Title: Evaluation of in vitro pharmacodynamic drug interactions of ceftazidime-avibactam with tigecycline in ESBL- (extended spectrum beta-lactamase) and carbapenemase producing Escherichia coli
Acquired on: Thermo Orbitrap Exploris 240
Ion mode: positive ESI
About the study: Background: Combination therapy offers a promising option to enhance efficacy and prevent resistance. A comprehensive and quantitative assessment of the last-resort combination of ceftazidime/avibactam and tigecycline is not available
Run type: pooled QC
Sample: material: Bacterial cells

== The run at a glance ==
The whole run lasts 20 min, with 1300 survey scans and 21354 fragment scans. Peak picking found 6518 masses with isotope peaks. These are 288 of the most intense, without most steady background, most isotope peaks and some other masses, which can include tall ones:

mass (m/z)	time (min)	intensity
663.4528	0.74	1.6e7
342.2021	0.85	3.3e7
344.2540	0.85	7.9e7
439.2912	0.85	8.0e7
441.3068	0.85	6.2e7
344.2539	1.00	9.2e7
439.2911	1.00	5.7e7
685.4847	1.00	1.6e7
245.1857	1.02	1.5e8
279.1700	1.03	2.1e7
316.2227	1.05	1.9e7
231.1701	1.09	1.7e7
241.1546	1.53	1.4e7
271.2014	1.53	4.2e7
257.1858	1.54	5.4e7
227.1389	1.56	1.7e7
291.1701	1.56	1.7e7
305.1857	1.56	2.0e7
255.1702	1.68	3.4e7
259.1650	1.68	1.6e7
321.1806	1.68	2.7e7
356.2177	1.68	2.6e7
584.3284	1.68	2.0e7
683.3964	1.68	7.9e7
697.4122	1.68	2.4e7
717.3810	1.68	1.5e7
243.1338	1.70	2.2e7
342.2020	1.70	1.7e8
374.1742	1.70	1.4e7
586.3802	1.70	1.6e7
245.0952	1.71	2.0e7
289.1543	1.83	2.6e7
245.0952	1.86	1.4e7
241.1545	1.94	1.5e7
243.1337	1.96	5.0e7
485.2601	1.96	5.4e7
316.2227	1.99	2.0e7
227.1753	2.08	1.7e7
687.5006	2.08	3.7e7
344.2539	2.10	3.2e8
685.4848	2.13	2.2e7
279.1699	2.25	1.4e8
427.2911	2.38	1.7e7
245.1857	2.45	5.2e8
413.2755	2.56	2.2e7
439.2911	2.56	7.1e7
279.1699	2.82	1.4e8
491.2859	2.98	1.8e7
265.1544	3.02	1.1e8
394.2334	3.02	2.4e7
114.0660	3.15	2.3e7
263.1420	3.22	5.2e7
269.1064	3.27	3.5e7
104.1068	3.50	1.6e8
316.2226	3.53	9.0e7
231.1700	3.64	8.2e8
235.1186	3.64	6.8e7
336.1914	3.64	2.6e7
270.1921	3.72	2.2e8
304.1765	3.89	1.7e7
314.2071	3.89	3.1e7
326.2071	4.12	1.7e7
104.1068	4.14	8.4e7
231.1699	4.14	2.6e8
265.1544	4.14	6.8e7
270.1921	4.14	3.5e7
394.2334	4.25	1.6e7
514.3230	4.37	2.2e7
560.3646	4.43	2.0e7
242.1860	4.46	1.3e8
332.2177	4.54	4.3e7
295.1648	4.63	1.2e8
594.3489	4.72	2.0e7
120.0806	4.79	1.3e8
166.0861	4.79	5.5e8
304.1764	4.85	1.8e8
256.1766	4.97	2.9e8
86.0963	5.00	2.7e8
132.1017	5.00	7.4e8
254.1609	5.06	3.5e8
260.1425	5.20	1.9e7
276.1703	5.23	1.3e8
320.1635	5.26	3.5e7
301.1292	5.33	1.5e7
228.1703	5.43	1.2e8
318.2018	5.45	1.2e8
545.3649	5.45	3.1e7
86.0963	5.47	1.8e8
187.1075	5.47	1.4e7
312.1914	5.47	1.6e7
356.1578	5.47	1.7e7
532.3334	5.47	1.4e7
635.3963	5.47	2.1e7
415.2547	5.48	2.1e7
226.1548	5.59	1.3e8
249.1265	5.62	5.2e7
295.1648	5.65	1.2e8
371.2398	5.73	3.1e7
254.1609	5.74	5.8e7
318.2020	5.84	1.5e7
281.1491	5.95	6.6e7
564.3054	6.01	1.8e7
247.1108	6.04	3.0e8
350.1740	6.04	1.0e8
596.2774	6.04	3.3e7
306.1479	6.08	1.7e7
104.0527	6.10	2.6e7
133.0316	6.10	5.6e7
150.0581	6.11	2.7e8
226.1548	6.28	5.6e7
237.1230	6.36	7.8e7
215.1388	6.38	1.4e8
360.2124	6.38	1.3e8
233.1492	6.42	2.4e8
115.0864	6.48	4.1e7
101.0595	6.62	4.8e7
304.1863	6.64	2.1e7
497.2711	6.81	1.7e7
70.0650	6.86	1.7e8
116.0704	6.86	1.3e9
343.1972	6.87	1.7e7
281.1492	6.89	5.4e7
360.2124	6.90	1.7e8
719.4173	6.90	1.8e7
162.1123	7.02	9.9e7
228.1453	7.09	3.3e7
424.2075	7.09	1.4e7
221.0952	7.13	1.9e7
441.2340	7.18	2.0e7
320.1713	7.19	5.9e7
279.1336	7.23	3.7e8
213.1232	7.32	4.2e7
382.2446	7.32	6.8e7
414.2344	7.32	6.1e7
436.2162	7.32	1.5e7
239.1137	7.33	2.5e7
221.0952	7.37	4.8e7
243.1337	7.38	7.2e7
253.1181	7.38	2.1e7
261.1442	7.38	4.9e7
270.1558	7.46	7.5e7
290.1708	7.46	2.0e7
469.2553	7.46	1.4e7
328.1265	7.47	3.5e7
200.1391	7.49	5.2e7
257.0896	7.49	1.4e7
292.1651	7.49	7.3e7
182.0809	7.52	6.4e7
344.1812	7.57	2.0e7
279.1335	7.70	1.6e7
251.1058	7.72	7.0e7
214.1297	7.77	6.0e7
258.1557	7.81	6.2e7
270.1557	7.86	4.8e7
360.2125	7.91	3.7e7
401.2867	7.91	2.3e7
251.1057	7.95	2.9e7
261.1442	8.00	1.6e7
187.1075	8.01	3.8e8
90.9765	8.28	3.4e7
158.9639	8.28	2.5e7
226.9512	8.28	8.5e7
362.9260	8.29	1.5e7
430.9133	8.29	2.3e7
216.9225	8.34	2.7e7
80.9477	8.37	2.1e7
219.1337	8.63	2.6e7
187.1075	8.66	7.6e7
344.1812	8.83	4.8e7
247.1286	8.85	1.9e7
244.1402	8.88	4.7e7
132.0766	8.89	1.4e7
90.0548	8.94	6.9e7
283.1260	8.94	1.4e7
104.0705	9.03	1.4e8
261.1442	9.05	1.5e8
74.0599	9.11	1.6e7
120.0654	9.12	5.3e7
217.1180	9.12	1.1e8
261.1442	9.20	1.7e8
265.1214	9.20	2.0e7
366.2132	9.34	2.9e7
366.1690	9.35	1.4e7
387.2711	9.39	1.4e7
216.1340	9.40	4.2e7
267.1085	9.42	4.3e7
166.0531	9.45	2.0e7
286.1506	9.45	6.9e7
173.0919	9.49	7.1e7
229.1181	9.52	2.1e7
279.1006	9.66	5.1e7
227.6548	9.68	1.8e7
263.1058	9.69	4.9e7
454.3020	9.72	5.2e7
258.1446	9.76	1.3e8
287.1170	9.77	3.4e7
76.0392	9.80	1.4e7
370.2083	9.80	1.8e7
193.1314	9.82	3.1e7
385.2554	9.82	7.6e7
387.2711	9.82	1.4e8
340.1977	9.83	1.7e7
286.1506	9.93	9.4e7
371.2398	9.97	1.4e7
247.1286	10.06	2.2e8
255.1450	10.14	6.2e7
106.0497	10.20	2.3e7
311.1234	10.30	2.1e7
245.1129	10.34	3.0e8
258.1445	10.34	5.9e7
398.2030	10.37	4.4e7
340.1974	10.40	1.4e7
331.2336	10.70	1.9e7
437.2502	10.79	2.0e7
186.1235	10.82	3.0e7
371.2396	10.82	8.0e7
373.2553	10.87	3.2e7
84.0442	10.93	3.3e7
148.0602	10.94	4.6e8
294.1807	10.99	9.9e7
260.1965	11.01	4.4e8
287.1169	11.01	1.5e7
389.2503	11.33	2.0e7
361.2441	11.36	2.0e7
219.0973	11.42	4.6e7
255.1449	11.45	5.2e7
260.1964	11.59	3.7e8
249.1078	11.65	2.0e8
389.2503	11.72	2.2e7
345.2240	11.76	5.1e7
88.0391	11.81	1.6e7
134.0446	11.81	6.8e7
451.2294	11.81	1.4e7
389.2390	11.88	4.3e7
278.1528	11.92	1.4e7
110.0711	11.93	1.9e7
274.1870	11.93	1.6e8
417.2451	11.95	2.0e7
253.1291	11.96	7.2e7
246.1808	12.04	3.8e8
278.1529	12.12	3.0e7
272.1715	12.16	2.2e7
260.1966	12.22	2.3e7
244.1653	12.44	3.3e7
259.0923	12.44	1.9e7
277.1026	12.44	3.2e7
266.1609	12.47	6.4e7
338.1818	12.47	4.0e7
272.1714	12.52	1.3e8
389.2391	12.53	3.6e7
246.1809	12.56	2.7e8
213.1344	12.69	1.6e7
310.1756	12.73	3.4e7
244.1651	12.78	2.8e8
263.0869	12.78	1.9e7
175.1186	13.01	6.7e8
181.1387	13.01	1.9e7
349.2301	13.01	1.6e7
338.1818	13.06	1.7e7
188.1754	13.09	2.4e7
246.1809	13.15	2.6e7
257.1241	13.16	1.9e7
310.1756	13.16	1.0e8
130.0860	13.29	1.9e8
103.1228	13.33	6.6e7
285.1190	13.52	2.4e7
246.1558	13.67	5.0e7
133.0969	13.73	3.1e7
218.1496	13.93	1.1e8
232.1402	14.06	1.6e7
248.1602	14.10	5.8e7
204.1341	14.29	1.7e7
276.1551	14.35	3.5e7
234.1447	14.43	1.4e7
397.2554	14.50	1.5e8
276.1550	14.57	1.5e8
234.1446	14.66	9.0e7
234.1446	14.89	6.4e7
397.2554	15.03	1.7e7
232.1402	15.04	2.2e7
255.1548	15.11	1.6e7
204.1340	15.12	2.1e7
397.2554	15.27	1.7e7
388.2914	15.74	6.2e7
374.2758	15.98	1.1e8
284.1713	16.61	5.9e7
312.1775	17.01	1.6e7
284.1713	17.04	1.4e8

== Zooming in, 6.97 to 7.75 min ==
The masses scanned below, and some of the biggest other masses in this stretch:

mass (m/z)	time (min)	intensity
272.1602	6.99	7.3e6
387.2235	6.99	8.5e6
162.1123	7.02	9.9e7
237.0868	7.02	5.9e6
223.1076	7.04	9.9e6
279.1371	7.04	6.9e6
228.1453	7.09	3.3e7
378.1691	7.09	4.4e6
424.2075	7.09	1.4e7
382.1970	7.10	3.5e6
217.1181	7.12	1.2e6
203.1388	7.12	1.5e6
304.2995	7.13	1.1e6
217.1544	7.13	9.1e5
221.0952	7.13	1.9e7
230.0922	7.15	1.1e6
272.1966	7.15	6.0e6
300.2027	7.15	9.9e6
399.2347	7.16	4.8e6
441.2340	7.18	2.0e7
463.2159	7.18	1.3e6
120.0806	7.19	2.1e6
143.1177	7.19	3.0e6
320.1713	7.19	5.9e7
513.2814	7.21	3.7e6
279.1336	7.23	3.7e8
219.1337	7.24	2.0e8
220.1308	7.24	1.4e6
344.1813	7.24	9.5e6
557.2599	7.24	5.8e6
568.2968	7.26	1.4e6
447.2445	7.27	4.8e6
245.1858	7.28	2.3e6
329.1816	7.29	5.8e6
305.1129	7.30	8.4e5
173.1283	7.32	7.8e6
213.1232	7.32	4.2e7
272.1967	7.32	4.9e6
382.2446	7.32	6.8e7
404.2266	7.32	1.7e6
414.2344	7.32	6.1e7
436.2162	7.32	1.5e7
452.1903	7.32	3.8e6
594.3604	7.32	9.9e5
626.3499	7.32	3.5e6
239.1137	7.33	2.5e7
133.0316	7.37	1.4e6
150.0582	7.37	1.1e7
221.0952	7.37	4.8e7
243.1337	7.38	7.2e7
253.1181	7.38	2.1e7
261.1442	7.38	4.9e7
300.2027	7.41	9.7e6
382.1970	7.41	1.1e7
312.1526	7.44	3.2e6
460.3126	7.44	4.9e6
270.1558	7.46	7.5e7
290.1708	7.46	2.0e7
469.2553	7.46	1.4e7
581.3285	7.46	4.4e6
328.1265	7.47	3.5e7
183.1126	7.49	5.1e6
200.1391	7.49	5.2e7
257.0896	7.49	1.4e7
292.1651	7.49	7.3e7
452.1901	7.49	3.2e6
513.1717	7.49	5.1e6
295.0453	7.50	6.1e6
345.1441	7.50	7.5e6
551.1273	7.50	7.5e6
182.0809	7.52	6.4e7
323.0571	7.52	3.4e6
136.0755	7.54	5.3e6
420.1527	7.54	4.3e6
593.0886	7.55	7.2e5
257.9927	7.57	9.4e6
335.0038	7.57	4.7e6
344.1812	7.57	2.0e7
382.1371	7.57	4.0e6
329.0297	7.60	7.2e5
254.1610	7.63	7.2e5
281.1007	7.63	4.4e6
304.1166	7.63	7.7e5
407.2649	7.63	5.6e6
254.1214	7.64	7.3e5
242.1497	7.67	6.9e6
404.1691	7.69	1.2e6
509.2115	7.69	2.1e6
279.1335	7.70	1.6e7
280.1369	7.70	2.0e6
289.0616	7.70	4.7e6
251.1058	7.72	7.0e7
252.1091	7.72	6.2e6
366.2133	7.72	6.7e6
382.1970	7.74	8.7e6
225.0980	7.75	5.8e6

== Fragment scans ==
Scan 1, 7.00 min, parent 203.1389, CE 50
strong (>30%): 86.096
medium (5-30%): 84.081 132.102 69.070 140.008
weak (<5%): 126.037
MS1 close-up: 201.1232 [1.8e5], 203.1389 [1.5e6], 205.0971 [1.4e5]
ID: Ion formula C9H19N2O3+; adduct and structure open. Class: Carboxylic acids and derivatives.
Peak formulas, by exact mass: 132.102: C6H14NO2+ (loss of C3H5NO) | 86.096: C5H12N+ | 84.081: C5H10N+ | 69.070: C5H9+

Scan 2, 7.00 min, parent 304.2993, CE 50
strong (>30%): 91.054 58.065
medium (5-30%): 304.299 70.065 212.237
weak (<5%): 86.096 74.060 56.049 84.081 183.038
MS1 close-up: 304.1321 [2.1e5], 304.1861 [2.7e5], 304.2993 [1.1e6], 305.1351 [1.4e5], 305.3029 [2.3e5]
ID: Ion formula C21H38N+; adduct and structure open. Class: Benzene and substituted derivatives.
Peak formulas, by exact mass: 304.299: precursor | 212.237: C14H30N+ (loss of C7H8) | 91.054: C7H7+ | 86.096: C5H12N+ | 70.065: C4H8N+ | 58.065: C3H8N+

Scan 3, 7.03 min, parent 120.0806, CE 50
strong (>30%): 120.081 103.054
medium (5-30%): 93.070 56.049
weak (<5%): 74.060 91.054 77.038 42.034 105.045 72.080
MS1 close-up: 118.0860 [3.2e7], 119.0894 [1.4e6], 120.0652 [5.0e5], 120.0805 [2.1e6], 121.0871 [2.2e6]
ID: Ion formula C8H10N+; adduct and structure open. Possibly formed in the source.
Peak formulas, by exact mass: 120.081: precursor | 103.054: C8H7+ (loss of NH3) | 93.070: C7H9+ (loss of HCN) | 91.054: C7H7+ (loss of CH3N) | 77.038: C6H5+ (loss of C2H5N) | 56.049: C3H6N+ (loss of C5H4)

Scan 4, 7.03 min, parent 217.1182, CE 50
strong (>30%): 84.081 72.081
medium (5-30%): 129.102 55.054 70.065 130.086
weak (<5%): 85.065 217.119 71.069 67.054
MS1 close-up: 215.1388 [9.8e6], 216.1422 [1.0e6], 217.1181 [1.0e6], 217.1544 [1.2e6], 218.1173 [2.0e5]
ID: C9H17N2O4+; most likely C9H16N2O4 as [M+H]+. No structure assigned. Class: Carboxylic acids and derivatives.
Possible structures for C9H16N2O4 [M+H]+ (probability): 2,5-Bis(acetylamino)pentanoic acid, CC(=O)NCCCC(NC(C)=O)C(=O)O (0.05) | 6-acetamido-2-formamidohexanoic acid, CC(=O)NCCCCC(NC=O)C(=O)O (0.04) | 6-amino-2-(2-oxopropanoylamino)hexanoic acid, CC(=O)C(=O)NC(CCCCN)C(=O)O (in silico) (0.03) | 2-acetamido-6-formamidohexanoic acid, CC(=O)NC(CCCCNC=O)C(=O)O (in silico) (0.03) | none of these (0.85)
Peak formulas, by exact mass: 217.119: precursor | 130.086: C6H12NO2+ (loss of C3H5NO2) | 129.102: C6H13N2O+ (loss of C3H4O3) | 85.065: C5H9O+ | 84.081: C5H10N+ | 72.081: C4H10N+ | 70.065: C4H8N+ | 55.054: C4H7+

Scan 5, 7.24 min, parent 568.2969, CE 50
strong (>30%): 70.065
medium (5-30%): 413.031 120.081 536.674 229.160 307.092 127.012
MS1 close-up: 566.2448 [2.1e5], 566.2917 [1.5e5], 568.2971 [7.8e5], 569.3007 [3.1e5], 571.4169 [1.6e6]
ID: Low-mass fragments fit 120.081 C8H10N+, 70.065 C4H8N+. No confident formula. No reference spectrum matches.

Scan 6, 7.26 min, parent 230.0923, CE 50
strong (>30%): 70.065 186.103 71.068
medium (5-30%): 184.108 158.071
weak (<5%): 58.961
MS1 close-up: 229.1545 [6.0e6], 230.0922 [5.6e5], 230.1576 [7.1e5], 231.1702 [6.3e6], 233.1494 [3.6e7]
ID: Ion formula probably C12H12N3O2+. The spectrum may be mixed.
Peak formulas, by exact mass: 186.103: C11H12N3+ (loss of CO2) | 158.071: C9H8N3+ (loss of C3H4O2) | 70.065: C4H8N+

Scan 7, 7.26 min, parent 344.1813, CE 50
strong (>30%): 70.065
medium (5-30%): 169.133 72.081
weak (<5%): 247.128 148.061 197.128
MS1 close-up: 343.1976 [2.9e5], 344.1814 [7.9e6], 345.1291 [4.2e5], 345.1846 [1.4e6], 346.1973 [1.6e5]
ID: [M+H]+ of C15H25N3O6; probably Pro-Val-Glu, CC(C)C(NC(=O)C1CCCN1)C(=O)NC(CCC(=O)O)C(=O)O or a near isomer.
Peak formulas, by exact mass: 169.133: C9H17N2O+ | 72.081: C4H10N+ | 70.065: C4H8N+

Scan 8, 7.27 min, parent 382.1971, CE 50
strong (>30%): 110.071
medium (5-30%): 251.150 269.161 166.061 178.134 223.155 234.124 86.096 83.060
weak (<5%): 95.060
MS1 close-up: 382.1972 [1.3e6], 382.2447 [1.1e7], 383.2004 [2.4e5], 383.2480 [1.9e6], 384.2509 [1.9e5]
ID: Tentatively Thr-Val-Tyr, CC(C)C(NC(=O)C(N)C(C)O)C(=O)NC(Cc1ccc(O)cc1)C(=O)O or a related isomer (C18H27N3O6, [M+H]+). This scan alone may not settle the call. The spectrum may be mixed.
Possible structures for C18H27N3O6 [M+H]+ (probability): Thr-Val-Tyr, CC(C)C(NC(=O)C(N)C(C)O)C(=O)NC(Cc1ccc(O)cc1)C(=O)O (0.32) | none of these (0.68)
Peak formulas, by exact mass: 234.124: C12H16N3O2+ | 178.134: C10H16N3+ | 166.061: C7H8N3O2+ | 110.071: C5H8N3+ | 95.060: C5H7N2+ | 86.096: C5H12N+ | 83.060: C4H7N2+

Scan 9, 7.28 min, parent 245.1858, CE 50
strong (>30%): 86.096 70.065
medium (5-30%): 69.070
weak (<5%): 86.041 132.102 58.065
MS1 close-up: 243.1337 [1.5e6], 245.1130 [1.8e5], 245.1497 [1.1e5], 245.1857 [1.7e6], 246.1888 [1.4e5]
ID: Tentatively H-Leu-Ile-OH, CCC(C)C(NC(=O)C(N)CC(C)C)C(=O)O or a related isomer (C12H24N2O3, [M+H]+). Class: Carboxylic acids and derivatives.
Peak formulas, by exact mass: 86.096: C5H12N+ | 70.065: C4H8N+ | 69.070: C5H9+

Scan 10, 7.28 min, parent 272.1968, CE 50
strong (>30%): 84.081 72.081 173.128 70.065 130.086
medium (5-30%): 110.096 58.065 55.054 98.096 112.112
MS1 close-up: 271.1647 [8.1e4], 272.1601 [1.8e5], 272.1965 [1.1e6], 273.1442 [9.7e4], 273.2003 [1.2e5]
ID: C13H26N3O3+; most likely C13H25N3O3 as [M+H]+. No structure assigned. Class: Carboxylic acids and derivatives.
Peak formulas, by exact mass: 173.128: C8H17N2O2+ (loss of C5H9NO) | 130.086: C6H12NO2+ | 112.112: C7H14N+ | 110.096: C7H12N+ | 98.096: C6H12N+ | 84.081: C5H10N+ | 72.081: C4H10N+ | 70.065: C4H8N+ | 58.065: C3H8N+ | 55.054: C4H7+

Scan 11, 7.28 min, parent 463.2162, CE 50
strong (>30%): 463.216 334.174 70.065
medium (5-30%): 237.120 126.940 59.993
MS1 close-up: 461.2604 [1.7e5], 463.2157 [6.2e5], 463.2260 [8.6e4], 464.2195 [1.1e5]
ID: C20H32N4NaO7+; most likely C20H32N4O7 as [M+Na]+. No structure assigned. Class: Polypeptides. This scan alone may not settle the call.
Possible structures for C20H32N4O7 [M+Na]+ (probability): CC(C)C(NC(=O)C1CCCN1)C(=O)N1CCCC1C(=O)NC(CCC(=O)O)C(=O)O (in silico) (0.05) | CC(C)C(N)C(=O)N1CCCC1C(=O)N1CCCC1C(=O)NC(CCC(=O)O)C(=O)O (in silico) (0.04) | CC(C)C(NC(=O)C1CCCN1C(=O)C(N)CCC(=O)O)C(=O)N1CCCC1C(=O)O (in silico) (0.03) | none of these (0.88)
Peak formulas, by exact mass: 463.216: precursor | 237.120: C10H18N2NaO3+ | 70.065: C4H8N+

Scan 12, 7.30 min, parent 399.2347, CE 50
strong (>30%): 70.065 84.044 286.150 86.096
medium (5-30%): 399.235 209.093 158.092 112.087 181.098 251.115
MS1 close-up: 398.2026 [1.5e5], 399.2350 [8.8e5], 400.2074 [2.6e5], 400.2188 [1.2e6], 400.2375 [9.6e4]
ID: Tentatively Pyroglutamylisoleucylarginine, CCC(C)C(NC(=O)C1CCC(=O)N1)C(=O)NC(CCCN=C(N)N)C(=O)O or a related isomer (C17H30N6O5, [M+H]+).
Peak formulas, by exact mass: 399.235: precursor | 286.150: C11H20N5O4+ | 158.092: C6H12N3O2+ | 112.087: C5H10N3+ | 86.096: C5H12N+ | 84.044: C4H6NO+ | 70.065: C4H8N+

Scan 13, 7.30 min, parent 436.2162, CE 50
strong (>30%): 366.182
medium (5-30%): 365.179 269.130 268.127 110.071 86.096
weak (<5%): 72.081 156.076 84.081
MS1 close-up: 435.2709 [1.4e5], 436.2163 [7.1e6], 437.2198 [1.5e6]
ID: Ion formula probably C18H31N5NaO6+. This ion alone may not settle the call. Much of the strong signal is not assigned to this ion.

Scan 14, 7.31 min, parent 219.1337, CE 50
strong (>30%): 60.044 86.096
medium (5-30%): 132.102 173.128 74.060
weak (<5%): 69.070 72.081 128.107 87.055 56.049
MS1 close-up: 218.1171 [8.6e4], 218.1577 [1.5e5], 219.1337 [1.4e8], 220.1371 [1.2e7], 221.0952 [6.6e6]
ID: C9H19N2O4+; most likely C9H18N2O4 as [M+H]+. No structure assigned. Class: Carboxylic acids and derivatives.
Peak formulas, by exact mass: 173.128: C8H17N2O2+ (loss of CH2O2) | 132.102: C6H14NO2+ (loss of C3H5NO2) | 86.096: C5H12N+ | 74.060: C3H8NO+ | 69.070: C5H9+ | 60.044: C2H6NO+

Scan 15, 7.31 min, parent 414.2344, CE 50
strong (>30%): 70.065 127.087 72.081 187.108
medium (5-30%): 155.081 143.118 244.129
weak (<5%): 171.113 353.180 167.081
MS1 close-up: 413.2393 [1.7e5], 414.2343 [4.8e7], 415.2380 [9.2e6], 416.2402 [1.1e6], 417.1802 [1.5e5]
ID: Comes out with scan 13, and together they fit one molecule, C18H31N5O6, as [M+Na]+ there and [M+H]+ here. Tentatively CC(N)C(=O)NC(C(=O)NCC(=O)N1CCCC1C(=O)NC(C)C(=O)O)C(C)C or a related isomer (C18H31N5O6, [M+H]+). Class: Polypeptides.
Possible structures for C18H31N5O6 [M+H]+ (probability): CC(N)C(=O)NC(C(=O)NCC(=O)N1CCCC1C(=O)NC(C)C(=O)O)C(C)C (0.39) | CC(NC(=O)C1CCCN1C(=O)CNC(=O)C(C)NC(=O)C(N)C(C)C)C(=O)O (in silico) (0.03) | none of these (0.58)
Peak formulas, by exact mass: 244.129: C10H18N3O4+ | 187.108: C8H15N2O3+ | 155.081: C7H11N2O2+ | 143.118: C7H15N2O+ | 127.087: C6H11N2O+ | 72.081: C4H10N+ | 70.065: C4H8N+

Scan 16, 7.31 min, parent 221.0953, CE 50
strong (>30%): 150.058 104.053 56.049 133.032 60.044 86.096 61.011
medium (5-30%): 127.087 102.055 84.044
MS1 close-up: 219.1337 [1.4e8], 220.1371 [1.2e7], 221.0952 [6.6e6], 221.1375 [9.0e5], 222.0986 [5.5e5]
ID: [M+H]+ of C8H16N2O3S; probably Alanyl-methionine, CSCCC(NC(=O)C(C)N)C(=O)O or a near isomer. Class: Carboxylic acids and derivatives.
Peak formulas, by exact mass: 150.058: C5H12NO2S+ (loss of C3H5NO) | 133.032: C5H9O2S+ (loss of C3H8N2O) | 127.087: C6H11N2O+ (loss of C2H6O2S) | 104.053: C4H10NS+ | 102.055: C4H8NO2+ | 86.096: C5H12N+ | 84.044: C4H6NO+ | 61.011: C2H5S+ | 60.044: C2H6NO+ | 56.049: C3H6N+

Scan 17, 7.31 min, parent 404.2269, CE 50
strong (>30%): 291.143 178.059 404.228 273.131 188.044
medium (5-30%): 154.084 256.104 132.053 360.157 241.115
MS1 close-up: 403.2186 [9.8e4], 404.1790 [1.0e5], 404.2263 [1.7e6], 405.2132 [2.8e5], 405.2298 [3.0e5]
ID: Tentatively CCC(C)C(NC(=O)C(Cc1cnc[nH]1)NC(=O)C(N)CC(C)C)C(=O)O or a related isomer (C18H31N5O4, [M+Na]+). Class: Polypeptides.
Peak formulas, by exact mass: 404.228: precursor | 291.143: C12H20N4NaO3+ | 273.131: C12H18N4NaO2+ | 256.104: C9H14N5O4+ | 241.115: C9H18N2NaO4+ | 188.044: C7H7N3NaO2+ | 178.059: C6H9N3NaO2+ | 154.084: C6H13NNaO2+ | 132.053: C5H7N3Na+

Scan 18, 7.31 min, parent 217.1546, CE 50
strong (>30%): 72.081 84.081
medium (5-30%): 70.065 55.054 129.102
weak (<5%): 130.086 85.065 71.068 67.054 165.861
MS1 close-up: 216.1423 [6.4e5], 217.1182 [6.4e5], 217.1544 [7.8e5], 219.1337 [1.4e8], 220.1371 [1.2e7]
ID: C10H21N2O3+; most likely C10H20N2O3 as [M+H]+. No structure assigned.
Possible structures for C10H20N2O3 [M+H]+ (probability): Valylvaline, CC(C)C(N)C(=O)NC(C(=O)O)C(C)C (0.12) | none of these (0.88)
Peak formulas, by exact mass: 130.086: C6H12NO2+ (loss of C4H9NO) | 129.102: C6H13N2O+ (loss of C4H8O2) | 84.081: C5H10N+ | 72.081: C4H10N+ | 70.065: C4H8N+ | 55.054: C4H7+

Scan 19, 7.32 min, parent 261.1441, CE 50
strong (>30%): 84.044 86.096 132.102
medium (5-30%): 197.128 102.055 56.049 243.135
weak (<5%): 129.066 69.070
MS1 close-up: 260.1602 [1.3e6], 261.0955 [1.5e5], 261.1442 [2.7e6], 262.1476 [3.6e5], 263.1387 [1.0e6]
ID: Tentatively Glu-Leu, CC(C)CC(NC(=O)C(N)CCC(=O)O)C(=O)O or a related isomer (C11H20N2O5, [M+H]+). Class: Carboxylic acids and derivatives.
Possible structures for C11H20N2O5 [M+H]+ (probability): Glu-Leu, CC(C)CC(NC(=O)C(N)CCC(=O)O)C(=O)O (0.45) | glutamylisoleucine, CCC(C)C(NC(=O)C(N)CCC(=O)O)C(=O)O (0.04) | none of these (0.51)
Peak formulas, by exact mass: 197.128: C10H17N2O2+ (loss of CH2O2 + H2O) | 132.102: C6H14NO2+ | 102.055: C4H8NO2+ | 86.096: C5H12N+ | 84.044: C4H6NO+ | 56.049: C3H6N+

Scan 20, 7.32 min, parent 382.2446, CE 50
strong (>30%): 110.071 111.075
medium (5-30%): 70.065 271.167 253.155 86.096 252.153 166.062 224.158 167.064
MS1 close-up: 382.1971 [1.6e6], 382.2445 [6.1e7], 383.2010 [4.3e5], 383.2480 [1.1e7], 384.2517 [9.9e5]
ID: Elutes with scan 17, and the two masses fit one molecule, C18H31N5O4, as [M+Na]+ there and [M+H]+ here. Without that clue: Tentatively CCC(C)C(NC(=O)C(CC(C)C)NC(=O)C(N)Cc1cnc[nH]1)C(=O)O or a related isomer (C18H31N5O4, [M+H]+). Class: Polypeptides.
Peak formulas, by exact mass: 271.167: C16H21N3O+• | 166.062: C7H8N3O2+ | 110.071: C5H8N3+ | 86.096: C5H12N+ | 70.065: C4H8N+

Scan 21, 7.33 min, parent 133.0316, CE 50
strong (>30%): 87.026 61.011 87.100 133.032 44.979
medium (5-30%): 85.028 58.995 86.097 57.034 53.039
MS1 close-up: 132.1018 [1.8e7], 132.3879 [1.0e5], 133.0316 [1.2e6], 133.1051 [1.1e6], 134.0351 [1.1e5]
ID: Losses from the precursor: CH2O2 to 87.026, CH4S to 85.028. Low-mass fragments fit 85.028 C4H5O2+, 57.034 C3H5O+, 53.039 C4H5+. No confident formula. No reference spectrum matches.

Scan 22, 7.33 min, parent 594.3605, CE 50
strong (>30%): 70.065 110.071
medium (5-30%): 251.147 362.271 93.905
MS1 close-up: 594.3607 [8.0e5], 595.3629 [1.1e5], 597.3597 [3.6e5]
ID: Low-mass fragments fit 110.071 C5H8N3+, 70.065 C4H8N+. No confident formula. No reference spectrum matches.

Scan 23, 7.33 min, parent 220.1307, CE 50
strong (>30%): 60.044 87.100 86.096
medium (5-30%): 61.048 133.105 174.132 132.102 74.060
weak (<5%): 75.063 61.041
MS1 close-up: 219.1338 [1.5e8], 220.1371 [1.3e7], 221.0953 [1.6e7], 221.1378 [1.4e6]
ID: Low-mass fragments fit 132.102 C6H14NO2+, 86.096 C5H12N+, 74.060 C3H8NO+, 60.044 C2H6NO+. No confident formula. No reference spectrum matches. The spectrum may be mixed.

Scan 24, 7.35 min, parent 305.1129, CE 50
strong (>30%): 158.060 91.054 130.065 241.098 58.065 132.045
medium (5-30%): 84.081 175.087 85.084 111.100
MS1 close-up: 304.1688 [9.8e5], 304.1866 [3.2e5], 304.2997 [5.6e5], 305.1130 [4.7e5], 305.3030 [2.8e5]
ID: C15H17N2O5+; most likely C15H16N2O5 as [M+H]+. No structure assigned. The spectrum may be mixed.
Peak formulas, by exact mass: 241.098: C14H13N2O2+ (loss of CH2O2 + H2O) | 175.087: C10H11N2O+ | 158.060: C10H8NO+ | 132.045: C8H6NO+ | 130.065: C9H8N+ | 91.054: C7H7+ | 84.081: C5H10N+ | 58.065: C3H8N+

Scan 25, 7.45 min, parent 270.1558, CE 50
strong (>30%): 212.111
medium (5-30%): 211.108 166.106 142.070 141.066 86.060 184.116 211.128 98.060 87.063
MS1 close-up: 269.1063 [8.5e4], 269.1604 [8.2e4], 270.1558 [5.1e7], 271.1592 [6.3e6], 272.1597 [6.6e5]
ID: C11H20N5O3+; most likely C11H19N5O3 as [M+H]+. No structure assigned. Much of the strong signal is not assigned to this ion.

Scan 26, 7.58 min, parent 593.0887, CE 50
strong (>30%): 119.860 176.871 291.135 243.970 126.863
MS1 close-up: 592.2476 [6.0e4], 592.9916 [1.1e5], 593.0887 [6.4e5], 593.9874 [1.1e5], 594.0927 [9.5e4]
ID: Likely inorganic or metal-containing ion.

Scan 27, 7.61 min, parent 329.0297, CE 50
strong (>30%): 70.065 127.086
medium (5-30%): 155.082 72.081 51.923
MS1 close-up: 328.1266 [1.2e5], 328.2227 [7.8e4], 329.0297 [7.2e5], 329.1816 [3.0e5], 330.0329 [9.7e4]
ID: Low-mass fragments fit 72.081 C4H10N+, 70.065 C4H8N+. Candidate ion formulas, none certain: C8H15N2O8P2+ 0.15. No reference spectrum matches.

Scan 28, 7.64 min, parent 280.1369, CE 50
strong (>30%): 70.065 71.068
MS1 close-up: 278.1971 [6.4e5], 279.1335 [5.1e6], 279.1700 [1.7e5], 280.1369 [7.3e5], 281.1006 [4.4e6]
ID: C14H19N2O4+; most likely C14H18N2O4 as [M+H]+. No structure assigned. Class: Carboxylic acids and derivatives. The selected precursor is its M+1 isotope peak.

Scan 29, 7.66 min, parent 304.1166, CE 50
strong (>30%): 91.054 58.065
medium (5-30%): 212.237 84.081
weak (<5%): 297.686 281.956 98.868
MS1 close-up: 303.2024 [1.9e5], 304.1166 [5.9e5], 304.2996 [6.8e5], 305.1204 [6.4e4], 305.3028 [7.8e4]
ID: Low-mass fragments fit 91.054 C7H7+, 84.081 C5H10N+, 58.065 C3H8N+. No confident formula. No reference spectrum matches. The spectrum may be mixed.

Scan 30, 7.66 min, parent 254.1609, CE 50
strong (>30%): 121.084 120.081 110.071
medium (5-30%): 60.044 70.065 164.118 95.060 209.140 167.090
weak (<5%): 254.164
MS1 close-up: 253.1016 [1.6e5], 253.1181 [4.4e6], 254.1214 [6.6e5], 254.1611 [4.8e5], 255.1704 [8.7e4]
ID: Ion formula probably C11H20N5O2+. This spectrum alone may not be enough to confirm it. The spectrum may be mixed.
Possible structures for C11H19N5O2 [M+H]+ (probability): Verpacamide A, NC(N)=NCCCC1NC(=O)C2CCCN2C1=O (0.47) | none of these (0.53)
Peak formulas, by exact mass: 254.164: precursor | 209.140: C10H17N4O+ (loss of CH3NO) | 164.118: C9H14N3+ (loss of C2H6N2O2) | 120.081: C8H10N+ | 110.071: C5H8N3+ | 95.060: C5H7N2+ | 70.065: C4H8N+ | 60.044: C2H6NO+

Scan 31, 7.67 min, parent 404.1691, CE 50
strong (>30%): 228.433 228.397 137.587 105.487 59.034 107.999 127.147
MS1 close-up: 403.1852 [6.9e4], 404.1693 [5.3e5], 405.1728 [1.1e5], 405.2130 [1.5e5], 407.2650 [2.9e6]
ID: Ion formula C17H27KN5O4+; adduct and structure open. This ion alone may not settle the call. Much of the strong signal is not assigned to this ion.

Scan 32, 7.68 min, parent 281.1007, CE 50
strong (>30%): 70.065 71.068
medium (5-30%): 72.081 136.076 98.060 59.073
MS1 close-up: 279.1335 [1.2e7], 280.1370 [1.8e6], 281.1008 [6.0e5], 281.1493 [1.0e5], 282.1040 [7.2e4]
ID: C13H14N4NaO2+; most likely C13H14N4O2 as [M+Na]+. No structure assigned. This scan alone may not settle the call.
Possible structures for C13H14N4O2 [M+Na]+ (probability): 1-[2-(dimethylamino)ethyl]chromeno[3,4-d]triazol-4-one, CN(C)CCn1nnc2c(=O)oc3ccccc3c21 (0.34) | none of these (0.66)
Peak formulas, by exact mass: 136.076: C8H10NO+ | 98.060: C5H8NO+ | 72.081: C4H10N+ | 70.065: C4H8N+

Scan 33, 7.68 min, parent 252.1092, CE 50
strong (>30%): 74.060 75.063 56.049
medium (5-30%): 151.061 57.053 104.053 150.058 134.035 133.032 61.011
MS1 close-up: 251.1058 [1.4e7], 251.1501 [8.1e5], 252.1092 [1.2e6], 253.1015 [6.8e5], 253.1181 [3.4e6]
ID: [M+H]+ of C9H18N2O4S; probably Thr-Met, CSCCC(NC(=O)C(N)C(C)O)C(=O)O or a near isomer. Class: Carboxylic acids and derivatives. The selected precursor is its M+1 isotope peak.

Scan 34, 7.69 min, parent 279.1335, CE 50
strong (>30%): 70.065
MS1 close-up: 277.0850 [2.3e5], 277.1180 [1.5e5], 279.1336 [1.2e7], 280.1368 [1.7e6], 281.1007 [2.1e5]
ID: [M+H]+ of C14H18N2O4; probably prolyltyrosine, O=C(O)C(Cc1ccc(O)cc1)NC(=O)C1CCCN1 or a near isomer. Class: Carboxylic acids and derivatives.
Peak formulas, by exact mass: 70.065: C4H8N+

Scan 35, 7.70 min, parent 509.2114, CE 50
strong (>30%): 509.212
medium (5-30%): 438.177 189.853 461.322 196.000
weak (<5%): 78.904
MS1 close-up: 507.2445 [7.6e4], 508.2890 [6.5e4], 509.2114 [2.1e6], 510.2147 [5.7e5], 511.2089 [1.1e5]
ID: C20H34KN6O7+; most likely C20H34N6O7 as [M+K]+. No structure assigned. Class: Polypeptides. This ion alone may not settle the call.

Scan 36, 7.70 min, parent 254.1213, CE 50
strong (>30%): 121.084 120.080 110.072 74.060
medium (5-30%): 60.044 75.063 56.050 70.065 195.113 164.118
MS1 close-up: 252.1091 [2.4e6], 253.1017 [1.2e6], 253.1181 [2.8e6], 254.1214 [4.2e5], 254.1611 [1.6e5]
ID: Ion formula C12H17N2O4+; adduct and structure open. Class: Carboxylic acids and derivatives. The selected precursor is its M+1 isotope peak.

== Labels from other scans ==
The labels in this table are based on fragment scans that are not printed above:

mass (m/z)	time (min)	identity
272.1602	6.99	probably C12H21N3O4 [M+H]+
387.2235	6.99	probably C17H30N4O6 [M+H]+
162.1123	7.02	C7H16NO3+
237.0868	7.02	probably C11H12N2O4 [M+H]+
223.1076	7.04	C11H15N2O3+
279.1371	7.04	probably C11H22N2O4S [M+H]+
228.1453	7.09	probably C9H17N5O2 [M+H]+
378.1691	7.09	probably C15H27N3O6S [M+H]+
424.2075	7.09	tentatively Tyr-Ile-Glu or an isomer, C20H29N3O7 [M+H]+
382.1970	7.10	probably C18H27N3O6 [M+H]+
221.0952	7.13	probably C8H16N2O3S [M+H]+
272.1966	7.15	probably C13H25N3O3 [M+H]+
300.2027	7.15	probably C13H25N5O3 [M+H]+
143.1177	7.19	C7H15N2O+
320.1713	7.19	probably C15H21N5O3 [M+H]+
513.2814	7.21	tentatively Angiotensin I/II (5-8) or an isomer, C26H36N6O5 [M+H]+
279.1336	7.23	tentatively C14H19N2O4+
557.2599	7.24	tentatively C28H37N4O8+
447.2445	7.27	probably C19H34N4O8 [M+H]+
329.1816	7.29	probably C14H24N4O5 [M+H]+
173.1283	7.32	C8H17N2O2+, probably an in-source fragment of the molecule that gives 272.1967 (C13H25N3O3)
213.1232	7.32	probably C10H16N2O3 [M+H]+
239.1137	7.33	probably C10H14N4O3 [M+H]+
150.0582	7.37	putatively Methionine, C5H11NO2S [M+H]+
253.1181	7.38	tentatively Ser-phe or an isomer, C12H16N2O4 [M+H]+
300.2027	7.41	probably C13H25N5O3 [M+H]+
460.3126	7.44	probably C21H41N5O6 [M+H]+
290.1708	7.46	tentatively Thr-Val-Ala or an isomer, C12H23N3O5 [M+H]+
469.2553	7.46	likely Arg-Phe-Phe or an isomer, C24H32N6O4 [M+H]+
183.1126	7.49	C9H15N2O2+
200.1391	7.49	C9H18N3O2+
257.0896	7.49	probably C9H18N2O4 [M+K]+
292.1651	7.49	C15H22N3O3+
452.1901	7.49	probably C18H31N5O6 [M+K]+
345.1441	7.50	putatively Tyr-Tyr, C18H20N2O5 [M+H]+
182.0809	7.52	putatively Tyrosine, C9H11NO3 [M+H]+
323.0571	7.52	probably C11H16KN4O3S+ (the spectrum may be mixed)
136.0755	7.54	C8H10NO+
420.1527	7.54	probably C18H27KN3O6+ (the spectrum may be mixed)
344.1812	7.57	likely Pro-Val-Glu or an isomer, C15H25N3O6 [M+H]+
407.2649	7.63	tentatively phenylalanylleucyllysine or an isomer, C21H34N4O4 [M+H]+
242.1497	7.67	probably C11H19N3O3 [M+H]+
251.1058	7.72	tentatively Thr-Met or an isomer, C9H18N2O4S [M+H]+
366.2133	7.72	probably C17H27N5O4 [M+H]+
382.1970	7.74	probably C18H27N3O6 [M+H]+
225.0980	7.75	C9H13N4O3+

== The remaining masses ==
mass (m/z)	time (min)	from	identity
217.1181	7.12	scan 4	probably C9H16N2O4 [M+H]+
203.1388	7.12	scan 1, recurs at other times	C9H19N2O3+ (perhaps background, or a peak's tail)
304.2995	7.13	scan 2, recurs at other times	C21H38N+ (perhaps background, or a peak's tail)
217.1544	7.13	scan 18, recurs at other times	probably C10H20N2O3 [M+H]+ (perhaps background, or a peak's tail)
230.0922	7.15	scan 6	tentatively C12H12N3O2+ (the spectrum may be mixed)
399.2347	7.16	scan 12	tentatively Pyroglutamylisoleucylarginine or an isomer, C17H30N6O5 [M+H]+
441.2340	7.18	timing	probably [M+H]+ of the molecule that gives 463.2159 (C20H32N4O7)
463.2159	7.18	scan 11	probably C20H32N4O7 [M+Na]+
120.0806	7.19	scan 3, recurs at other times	C8H10N+ (perhaps background, or a peak's tail)
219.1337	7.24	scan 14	probably C9H18N2O4 [M+H]+
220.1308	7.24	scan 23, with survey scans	probably an isotope peak of 219.1337
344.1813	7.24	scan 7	likely Pro-Val-Glu or an isomer, C15H25N3O6 [M+H]+
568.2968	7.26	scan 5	unlabelled
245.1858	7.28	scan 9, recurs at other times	tentatively H-Leu-Ile-OH or an isomer, C12H24N2O3 [M+H]+ (perhaps background, or a peak's tail)
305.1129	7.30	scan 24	probably C15H16N2O5 [M+H]+ (the spectrum may be mixed)
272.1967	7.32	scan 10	probably C13H25N3O3 [M+H]+
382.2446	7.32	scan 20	tentatively CCC(C)C(NC(=O)C(CC(C)C)NC(=O)C(N)Cc1cnc[nH]1)C(=O)O or an isomer, C18H31N5O4 [M+H]+
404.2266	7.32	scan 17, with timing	tentatively CCC(C)C(NC(=O)C(Cc1cnc[nH]1)NC(=O)C(N)CC(C)C)C(=O)O or an isomer, C18H31N5O4 [M+Na]+, though it may just be [M+Na]+ of the molecule that gives 382.2446 (C18H31N5O4)
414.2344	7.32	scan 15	tentatively CC(N)C(=O)NC(C(=O)NCC(=O)N1CCCC1C(=O)NC(C)C(=O)O)C(C)C or an isomer, C18H31N5O6 [M+H]+
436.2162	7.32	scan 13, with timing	probably [M+Na]+ of the molecule that gives 414.2344 (C18H31N5O6)
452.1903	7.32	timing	probably [M+K]+ of the molecule that gives 414.2344 (C18H31N5O6)
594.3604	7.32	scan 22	unlabelled
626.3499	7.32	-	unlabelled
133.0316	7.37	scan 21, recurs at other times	unlabelled (perhaps background, or a peak's tail)
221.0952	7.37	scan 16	likely Alanyl-methionine or an isomer, C8H16N2O3S [M+H]+
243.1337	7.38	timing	probably [M+H-H2O]+ of the molecule that gives 261.1442 (tentatively Glu-Leu or an isomer)
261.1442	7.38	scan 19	tentatively Glu-Leu or an isomer, C11H20N2O5 [M+H]+
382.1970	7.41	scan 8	tentatively Thr-Val-Tyr or an isomer, C18H27N3O6 [M+H]+ (the spectrum may be mixed)
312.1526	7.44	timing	probably [M+Na]+ of the molecule that gives 290.1708 (tentatively Thr-Val-Ala or an isomer)
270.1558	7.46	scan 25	probably C11H19N5O3 [M+H]+ (the spectrum may be mixed)
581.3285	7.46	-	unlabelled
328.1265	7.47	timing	probably [M+K]+ of the molecule that gives 290.1708 (tentatively Thr-Val-Ala or an isomer)
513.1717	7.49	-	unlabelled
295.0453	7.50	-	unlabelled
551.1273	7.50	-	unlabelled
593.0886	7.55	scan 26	probably an inorganic or metal-containing ion
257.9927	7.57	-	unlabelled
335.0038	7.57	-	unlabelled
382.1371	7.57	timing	probably [M+K]+ of the molecule that gives 344.1812 (likely Pro-Val-Glu or an isomer)
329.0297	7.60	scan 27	unlabelled
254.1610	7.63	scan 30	tentatively C11H20N5O2+ (the spectrum may be mixed)
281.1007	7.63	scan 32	probably C13H14N4O2 [M+Na]+
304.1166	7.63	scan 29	unlabelled
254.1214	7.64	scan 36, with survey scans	probably an isotope peak of 253.1181
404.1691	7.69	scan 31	probably C17H27KN5O4+ (the spectrum may be mixed)
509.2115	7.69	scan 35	probably C20H34N6O7 [M+K]+
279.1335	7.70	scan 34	likely prolyltyrosine or an isomer, C14H18N2O4 [M+H]+
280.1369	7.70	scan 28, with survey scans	probably an isotope peak of 279.1335
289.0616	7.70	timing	probably [M+K]+ of the molecule that gives 251.1058 (tentatively Thr-Met or an isomer)
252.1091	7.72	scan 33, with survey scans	probably an isotope peak of 251.1058

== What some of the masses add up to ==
- At 7.18 min, 2 masses probably come from one molecule, C20H32N4O7: 463.2159 [M+Na]+ and 441.2340 [M+H]+.
- At 7.32 min, 3 masses probably come from one molecule, tentatively CC(N)C(=O)NC(C(=O)NCC(=O)N1CCCC1C(=O)NC(C)C(=O)O)C(C)C or an isomer (C18H31N5O6): 414.2344 [M+H]+, 436.2162 [M+Na]+ and 452.1903 [M+K]+.
- At 7.32 min, 2 masses probably come from one molecule, C13H25N3O3: 272.1967 [M+H]+ and 173.1283 fragment.
- At 7.38 min, 2 masses probably come from one molecule, tentatively Glu-Leu or an isomer (C11H20N2O5): 261.1442 [M+H]+ and 243.1337 [M+H-H2O]+.
- At 7.46 min, 3 masses probably come from one molecule, tentatively Thr-Val-Ala or an isomer (C12H23N3O5): 290.1708 [M+H]+, 312.1526 [M+Na]+ and 328.1265 [M+K]+.
- At 7.57 min, 2 masses probably come from one molecule, likely Pro-Val-Glu or an isomer (C15H25N3O6): 344.1812 [M+H]+ and 382.1371 [M+K]+.
- At 7.72 min, 2 masses probably come from one molecule, tentatively Thr-Met or an isomer (C9H18N2O4S): 251.1058 [M+H]+ and 289.0616 [M+K]+.